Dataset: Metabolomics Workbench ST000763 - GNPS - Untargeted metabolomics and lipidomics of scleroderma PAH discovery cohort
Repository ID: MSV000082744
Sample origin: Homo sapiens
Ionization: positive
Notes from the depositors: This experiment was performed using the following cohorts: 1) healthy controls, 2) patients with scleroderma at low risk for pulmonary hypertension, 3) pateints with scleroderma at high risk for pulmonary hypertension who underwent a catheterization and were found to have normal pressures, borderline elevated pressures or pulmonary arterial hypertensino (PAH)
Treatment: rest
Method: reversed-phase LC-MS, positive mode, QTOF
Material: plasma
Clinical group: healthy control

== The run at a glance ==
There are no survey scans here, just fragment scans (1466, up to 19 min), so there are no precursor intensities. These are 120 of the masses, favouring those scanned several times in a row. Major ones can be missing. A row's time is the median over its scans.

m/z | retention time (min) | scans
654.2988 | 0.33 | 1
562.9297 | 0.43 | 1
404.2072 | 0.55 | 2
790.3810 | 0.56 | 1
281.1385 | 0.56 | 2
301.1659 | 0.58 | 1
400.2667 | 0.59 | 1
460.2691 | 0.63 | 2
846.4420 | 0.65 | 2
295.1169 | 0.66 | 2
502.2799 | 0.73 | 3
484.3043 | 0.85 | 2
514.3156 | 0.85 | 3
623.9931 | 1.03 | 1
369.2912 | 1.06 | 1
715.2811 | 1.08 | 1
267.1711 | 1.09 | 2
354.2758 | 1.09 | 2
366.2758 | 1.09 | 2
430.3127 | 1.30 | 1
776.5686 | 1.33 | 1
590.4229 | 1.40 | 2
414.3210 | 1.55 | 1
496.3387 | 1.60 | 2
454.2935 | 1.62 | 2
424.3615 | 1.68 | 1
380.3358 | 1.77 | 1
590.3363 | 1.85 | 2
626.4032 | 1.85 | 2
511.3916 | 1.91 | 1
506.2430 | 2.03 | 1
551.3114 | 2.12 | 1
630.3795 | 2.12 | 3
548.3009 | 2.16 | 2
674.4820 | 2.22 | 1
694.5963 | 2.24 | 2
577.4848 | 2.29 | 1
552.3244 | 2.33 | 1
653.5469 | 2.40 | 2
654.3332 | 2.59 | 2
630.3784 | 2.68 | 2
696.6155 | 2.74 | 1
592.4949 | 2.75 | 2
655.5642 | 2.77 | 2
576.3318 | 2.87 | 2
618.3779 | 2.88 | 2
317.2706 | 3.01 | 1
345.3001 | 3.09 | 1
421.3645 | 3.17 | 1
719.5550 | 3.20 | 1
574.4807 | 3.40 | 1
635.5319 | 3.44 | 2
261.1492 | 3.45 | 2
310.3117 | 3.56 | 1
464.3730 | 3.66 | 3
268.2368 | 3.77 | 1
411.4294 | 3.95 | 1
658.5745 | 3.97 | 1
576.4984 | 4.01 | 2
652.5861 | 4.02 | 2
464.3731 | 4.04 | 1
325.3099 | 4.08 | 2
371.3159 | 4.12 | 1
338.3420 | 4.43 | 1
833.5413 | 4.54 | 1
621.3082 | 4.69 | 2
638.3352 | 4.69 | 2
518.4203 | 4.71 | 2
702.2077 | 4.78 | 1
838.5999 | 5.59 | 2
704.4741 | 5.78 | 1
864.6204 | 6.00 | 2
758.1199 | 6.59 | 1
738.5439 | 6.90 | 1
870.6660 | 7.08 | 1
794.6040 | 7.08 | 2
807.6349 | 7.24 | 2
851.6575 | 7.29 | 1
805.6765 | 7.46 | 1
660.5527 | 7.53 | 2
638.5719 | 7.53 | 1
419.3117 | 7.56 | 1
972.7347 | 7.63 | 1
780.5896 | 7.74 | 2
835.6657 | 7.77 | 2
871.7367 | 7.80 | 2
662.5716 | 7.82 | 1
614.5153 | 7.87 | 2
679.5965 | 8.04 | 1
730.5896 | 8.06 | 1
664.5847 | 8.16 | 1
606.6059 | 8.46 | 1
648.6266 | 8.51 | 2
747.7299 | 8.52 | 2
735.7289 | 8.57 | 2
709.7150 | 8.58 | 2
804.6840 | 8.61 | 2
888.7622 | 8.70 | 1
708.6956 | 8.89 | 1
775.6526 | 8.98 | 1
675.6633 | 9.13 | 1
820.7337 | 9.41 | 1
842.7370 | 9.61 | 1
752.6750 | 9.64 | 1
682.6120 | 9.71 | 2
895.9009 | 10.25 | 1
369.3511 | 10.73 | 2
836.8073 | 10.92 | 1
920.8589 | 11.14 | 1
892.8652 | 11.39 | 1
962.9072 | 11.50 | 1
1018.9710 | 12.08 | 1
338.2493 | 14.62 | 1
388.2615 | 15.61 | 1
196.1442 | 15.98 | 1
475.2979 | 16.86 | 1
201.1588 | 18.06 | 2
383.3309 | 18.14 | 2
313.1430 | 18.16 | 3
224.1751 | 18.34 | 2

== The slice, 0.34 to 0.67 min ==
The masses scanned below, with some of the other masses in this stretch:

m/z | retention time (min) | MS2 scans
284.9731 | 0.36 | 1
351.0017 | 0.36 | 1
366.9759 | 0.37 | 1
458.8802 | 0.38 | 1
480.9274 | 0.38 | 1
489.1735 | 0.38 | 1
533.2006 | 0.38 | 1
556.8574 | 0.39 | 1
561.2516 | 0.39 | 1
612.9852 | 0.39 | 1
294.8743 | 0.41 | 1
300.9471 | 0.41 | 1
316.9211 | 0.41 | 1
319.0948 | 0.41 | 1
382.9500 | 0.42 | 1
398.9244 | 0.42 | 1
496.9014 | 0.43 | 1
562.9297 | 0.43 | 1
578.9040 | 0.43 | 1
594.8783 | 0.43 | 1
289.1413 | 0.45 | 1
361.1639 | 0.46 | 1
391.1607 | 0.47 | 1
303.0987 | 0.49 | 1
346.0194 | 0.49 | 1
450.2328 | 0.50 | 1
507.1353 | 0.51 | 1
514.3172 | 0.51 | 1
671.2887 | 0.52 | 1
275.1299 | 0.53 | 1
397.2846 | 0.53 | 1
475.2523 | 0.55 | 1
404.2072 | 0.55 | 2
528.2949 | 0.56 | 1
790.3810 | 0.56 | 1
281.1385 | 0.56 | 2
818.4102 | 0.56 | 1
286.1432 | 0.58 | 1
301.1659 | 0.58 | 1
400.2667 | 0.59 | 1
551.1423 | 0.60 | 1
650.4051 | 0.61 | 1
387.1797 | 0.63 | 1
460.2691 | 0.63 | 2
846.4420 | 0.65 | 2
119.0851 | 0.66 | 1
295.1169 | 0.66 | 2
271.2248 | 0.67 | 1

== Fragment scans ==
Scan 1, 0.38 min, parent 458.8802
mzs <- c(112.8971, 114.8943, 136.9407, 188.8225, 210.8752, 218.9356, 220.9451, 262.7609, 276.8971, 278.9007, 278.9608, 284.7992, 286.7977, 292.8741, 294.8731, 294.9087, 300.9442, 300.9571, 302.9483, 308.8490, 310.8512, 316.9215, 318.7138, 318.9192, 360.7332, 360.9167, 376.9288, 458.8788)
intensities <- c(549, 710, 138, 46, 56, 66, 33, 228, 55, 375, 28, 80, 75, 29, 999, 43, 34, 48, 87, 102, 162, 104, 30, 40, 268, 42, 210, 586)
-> Reads as inorganic or metal-containing ion. Confidence 0.80.

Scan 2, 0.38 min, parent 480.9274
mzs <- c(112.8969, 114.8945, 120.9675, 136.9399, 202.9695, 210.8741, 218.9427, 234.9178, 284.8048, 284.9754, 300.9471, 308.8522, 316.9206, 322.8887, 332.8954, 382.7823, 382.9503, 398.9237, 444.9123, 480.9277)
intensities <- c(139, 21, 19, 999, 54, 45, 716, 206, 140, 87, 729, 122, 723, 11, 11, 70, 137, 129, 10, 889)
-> Reads as inorganic or metal-containing ion. Confidence 0.80.

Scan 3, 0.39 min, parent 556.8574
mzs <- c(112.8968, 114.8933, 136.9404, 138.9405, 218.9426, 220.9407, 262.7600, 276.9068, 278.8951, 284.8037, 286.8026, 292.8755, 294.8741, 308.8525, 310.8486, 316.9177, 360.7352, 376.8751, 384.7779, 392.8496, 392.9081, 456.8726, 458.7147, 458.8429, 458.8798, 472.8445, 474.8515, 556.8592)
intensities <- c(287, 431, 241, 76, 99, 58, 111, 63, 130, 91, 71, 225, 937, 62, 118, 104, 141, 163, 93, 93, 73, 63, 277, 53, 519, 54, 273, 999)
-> Reads as inorganic or metal-containing ion. Confidence 0.80.

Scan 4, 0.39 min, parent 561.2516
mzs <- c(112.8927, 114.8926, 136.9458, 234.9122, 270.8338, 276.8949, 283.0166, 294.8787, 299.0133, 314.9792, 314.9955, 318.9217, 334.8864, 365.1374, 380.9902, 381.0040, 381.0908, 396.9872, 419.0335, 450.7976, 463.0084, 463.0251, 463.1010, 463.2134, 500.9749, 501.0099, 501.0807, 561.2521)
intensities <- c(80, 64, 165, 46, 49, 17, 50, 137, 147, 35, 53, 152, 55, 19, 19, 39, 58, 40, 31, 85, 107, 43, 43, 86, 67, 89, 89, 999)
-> Best ion formula, uncertain: C24H42NaO13+. This ion alone may not settle the call.

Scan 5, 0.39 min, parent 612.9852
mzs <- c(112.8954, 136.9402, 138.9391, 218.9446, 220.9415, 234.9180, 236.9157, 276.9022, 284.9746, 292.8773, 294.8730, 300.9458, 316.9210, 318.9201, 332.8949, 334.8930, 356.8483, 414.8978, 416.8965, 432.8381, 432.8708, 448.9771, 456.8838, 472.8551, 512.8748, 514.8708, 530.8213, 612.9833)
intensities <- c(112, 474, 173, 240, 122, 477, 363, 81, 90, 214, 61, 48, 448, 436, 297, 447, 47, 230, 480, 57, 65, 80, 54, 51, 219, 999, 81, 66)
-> Reads as inorganic or metal-containing ion. Confidence 0.80.

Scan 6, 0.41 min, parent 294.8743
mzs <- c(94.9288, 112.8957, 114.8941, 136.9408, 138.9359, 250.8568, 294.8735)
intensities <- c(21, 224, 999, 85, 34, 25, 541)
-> Reads as inorganic or metal-containing ion. Confidence 0.80.

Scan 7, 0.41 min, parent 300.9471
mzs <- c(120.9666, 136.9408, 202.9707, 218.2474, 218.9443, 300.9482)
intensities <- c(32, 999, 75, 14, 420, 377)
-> Reads as inorganic or metal-containing ion. Confidence 0.80.

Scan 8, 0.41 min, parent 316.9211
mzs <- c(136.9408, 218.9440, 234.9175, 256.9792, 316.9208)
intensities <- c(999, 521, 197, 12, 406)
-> Probably not a sample metabolite as such: salt cluster ion, C4H9O8PNaK2+. Confidence 0.97.

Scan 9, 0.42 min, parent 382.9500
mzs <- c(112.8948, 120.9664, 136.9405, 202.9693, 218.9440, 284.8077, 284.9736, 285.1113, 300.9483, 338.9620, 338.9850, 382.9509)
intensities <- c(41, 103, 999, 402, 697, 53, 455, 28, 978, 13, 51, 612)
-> Reads as inorganic or metal-containing ion. Confidence 0.80.

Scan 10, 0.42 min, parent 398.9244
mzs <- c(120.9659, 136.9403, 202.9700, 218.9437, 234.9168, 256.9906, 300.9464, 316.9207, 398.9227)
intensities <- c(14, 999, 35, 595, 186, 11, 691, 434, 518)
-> Reads as inorganic or metal-containing ion. Confidence 0.80.

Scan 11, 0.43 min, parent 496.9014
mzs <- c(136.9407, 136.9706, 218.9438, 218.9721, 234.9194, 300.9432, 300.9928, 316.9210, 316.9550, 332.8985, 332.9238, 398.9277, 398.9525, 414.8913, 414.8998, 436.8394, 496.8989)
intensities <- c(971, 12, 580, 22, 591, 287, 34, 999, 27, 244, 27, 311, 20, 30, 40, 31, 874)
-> Reads as inorganic or metal-containing ion. Confidence 0.80.

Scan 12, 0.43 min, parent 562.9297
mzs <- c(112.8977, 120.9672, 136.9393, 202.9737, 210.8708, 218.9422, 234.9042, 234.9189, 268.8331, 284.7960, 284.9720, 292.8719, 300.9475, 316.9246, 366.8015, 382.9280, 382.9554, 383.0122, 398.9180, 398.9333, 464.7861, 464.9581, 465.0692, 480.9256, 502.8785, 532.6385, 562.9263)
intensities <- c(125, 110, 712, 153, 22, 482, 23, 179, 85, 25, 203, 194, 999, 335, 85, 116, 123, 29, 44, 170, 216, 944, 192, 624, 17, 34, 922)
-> Reads as inorganic or metal-containing ion. Confidence 0.80.

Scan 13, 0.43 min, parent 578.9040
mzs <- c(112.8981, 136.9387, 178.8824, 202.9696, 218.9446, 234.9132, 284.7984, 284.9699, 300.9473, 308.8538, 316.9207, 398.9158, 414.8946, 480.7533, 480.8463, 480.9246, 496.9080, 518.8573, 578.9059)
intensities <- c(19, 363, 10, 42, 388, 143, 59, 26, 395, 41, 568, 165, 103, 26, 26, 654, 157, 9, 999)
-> Reads as inorganic or metal-containing ion. Confidence 0.80.

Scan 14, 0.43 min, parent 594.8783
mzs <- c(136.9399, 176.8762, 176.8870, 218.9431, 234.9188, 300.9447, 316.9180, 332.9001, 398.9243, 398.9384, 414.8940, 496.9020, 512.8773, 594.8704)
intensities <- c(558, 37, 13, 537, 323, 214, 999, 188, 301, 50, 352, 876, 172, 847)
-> Reads as inorganic or metal-containing ion. Confidence 0.80.

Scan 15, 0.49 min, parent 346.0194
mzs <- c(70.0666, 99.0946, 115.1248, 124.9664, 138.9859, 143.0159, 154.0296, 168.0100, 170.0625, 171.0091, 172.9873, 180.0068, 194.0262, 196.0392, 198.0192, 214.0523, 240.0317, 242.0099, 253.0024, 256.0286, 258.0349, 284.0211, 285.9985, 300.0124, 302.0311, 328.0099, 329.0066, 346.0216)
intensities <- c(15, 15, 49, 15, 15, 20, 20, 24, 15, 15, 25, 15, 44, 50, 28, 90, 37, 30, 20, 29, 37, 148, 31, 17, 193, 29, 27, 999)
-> Reads as metal adduct ion. Confidence 0.65.

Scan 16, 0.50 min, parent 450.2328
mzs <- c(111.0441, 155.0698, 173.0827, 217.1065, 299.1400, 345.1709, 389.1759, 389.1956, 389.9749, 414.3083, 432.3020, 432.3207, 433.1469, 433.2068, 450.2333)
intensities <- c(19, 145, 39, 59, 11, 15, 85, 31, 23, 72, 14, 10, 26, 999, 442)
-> [M+NH4]+ of C20H32O10, probably 1,4,7,14,17,20-hexaoxacyclohexacosane-8,13,21,26-tetrone, O=C1CCCCC(=O)OCCOCCOC(=O)CCCCC(=O)OCCOCCO1. Confidence 0.73. Class: Carboxylic acids and derivatives.
Ranked candidates for C20H32O10 [M+NH4]+: 0.73 1,4,7,14,17,20-hexaoxacyclohexacosane-8,13,21,26-tetrone, O=C1CCCCC(=O)OCCOCCOC(=O)CCCCC(=O)OCCOCCO1; 0.27 something else
Annotated peaks: m/z 450.2333 precursor; m/z 433.2068 C20H33O10+ (loss of NH3); m/z 217.1065 C10H17O5+; m/z 155.0698 C8H11O3+

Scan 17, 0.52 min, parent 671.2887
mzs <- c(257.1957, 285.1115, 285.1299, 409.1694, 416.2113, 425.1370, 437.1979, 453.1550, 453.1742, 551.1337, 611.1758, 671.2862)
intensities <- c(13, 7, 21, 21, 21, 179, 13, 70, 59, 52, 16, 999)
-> Best ion formula, uncertain: C30H48NaO15+. This ion alone may not settle the call.

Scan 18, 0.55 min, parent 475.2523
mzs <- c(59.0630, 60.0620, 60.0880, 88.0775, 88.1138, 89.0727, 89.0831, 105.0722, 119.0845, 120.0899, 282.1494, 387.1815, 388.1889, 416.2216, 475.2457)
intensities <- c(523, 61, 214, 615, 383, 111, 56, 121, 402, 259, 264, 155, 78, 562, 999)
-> Best ion formula, uncertain: C27H32N5O3+. What was isolated is the M+1 isotope of that ion.

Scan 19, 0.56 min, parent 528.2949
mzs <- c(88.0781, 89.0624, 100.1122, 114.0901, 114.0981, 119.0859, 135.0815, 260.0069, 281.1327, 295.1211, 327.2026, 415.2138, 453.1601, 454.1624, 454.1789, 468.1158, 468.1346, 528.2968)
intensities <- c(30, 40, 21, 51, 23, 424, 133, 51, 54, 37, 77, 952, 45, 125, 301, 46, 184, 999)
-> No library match. No formula scored well. Low-mass fragments fit 135.0815 C9H11O+, 119.0859 C9H11+.

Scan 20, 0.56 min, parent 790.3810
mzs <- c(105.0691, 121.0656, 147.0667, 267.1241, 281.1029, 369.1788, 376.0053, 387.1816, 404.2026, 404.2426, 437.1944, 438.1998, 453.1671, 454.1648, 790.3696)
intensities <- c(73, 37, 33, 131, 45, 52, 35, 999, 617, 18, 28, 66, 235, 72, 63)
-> Best ion formula, uncertain: C44H56NO12+. This ion alone may not settle the call. Confidence 0.54.
Annotated peaks: m/z 454.1648 C28H24NO5+; m/z 438.1998 C18H32NO11+; m/z 404.2026 C29H26NO+; m/z 387.1816 C22H27O6+; m/z 281.1029 C14H17O6+; m/z 267.1241 C14H19O5+; m/z 105.0691 C8H9+

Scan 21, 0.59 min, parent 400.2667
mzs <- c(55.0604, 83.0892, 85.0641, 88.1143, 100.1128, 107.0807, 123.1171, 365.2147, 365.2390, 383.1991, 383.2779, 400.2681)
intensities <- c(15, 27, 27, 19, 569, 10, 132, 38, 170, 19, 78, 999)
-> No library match. No formula scored well. Low-mass fragments fit 123.1171 C9H15+, 100.1128 C6H14N+.

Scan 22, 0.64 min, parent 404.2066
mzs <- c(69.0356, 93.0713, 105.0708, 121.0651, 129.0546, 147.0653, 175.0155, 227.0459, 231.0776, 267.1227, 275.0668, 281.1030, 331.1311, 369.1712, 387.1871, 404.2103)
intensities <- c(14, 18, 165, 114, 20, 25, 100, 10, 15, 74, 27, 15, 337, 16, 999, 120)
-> Best ion formula, uncertain: C22H30NO6+. This ion alone may not settle the call. Much of the strong signal is not assigned to this ion.

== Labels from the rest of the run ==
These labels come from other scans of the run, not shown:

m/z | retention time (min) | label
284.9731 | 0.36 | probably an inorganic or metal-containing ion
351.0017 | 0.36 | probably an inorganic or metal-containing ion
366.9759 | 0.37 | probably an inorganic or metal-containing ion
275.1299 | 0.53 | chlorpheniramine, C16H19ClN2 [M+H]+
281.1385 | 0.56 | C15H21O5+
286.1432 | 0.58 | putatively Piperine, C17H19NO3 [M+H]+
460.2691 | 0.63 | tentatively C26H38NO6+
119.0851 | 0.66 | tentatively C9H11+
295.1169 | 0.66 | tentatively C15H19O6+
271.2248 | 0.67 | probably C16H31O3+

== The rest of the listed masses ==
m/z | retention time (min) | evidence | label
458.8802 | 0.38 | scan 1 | probably an inorganic or metal-containing ion
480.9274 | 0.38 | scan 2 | probably an inorganic or metal-containing ion
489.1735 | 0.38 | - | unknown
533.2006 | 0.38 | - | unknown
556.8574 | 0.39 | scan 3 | probably an inorganic or metal-containing ion
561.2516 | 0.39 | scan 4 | tentatively C24H42NaO13+
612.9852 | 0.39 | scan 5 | probably an inorganic or metal-containing ion
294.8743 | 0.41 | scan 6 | probably an inorganic or metal-containing ion
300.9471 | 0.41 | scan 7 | probably an inorganic or metal-containing ion
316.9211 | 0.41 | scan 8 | probably a salt cluster ion
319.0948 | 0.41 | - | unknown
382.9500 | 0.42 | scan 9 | probably an inorganic or metal-containing ion
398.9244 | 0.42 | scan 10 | probably an inorganic or metal-containing ion
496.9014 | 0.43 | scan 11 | probably an inorganic or metal-containing ion
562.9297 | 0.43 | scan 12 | probably an inorganic or metal-containing ion
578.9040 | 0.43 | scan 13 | probably an inorganic or metal-containing ion
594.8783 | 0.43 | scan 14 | probably an inorganic or metal-containing ion
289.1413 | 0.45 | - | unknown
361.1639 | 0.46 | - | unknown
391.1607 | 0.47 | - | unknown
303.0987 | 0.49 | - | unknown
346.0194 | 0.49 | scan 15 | probably a metal adduct ion
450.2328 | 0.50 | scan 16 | likely 1,4,7,14,17,20-hexaoxacyclohexacosane-8,13,21,26-tetrone, C20H32O10 [M+NH4]+, usually a lab contaminant
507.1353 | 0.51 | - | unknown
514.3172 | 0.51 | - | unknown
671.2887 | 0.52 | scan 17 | tentatively C30H48NaO15+
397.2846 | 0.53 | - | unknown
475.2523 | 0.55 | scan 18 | perhaps an isotope peak of C27H32N5O3+
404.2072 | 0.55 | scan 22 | tentatively C22H30NO6+ (the spectrum may be mixed)
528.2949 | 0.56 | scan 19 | unknown
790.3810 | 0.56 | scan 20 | tentatively C44H56NO12+
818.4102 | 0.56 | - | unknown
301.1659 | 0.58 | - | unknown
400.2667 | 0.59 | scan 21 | unknown
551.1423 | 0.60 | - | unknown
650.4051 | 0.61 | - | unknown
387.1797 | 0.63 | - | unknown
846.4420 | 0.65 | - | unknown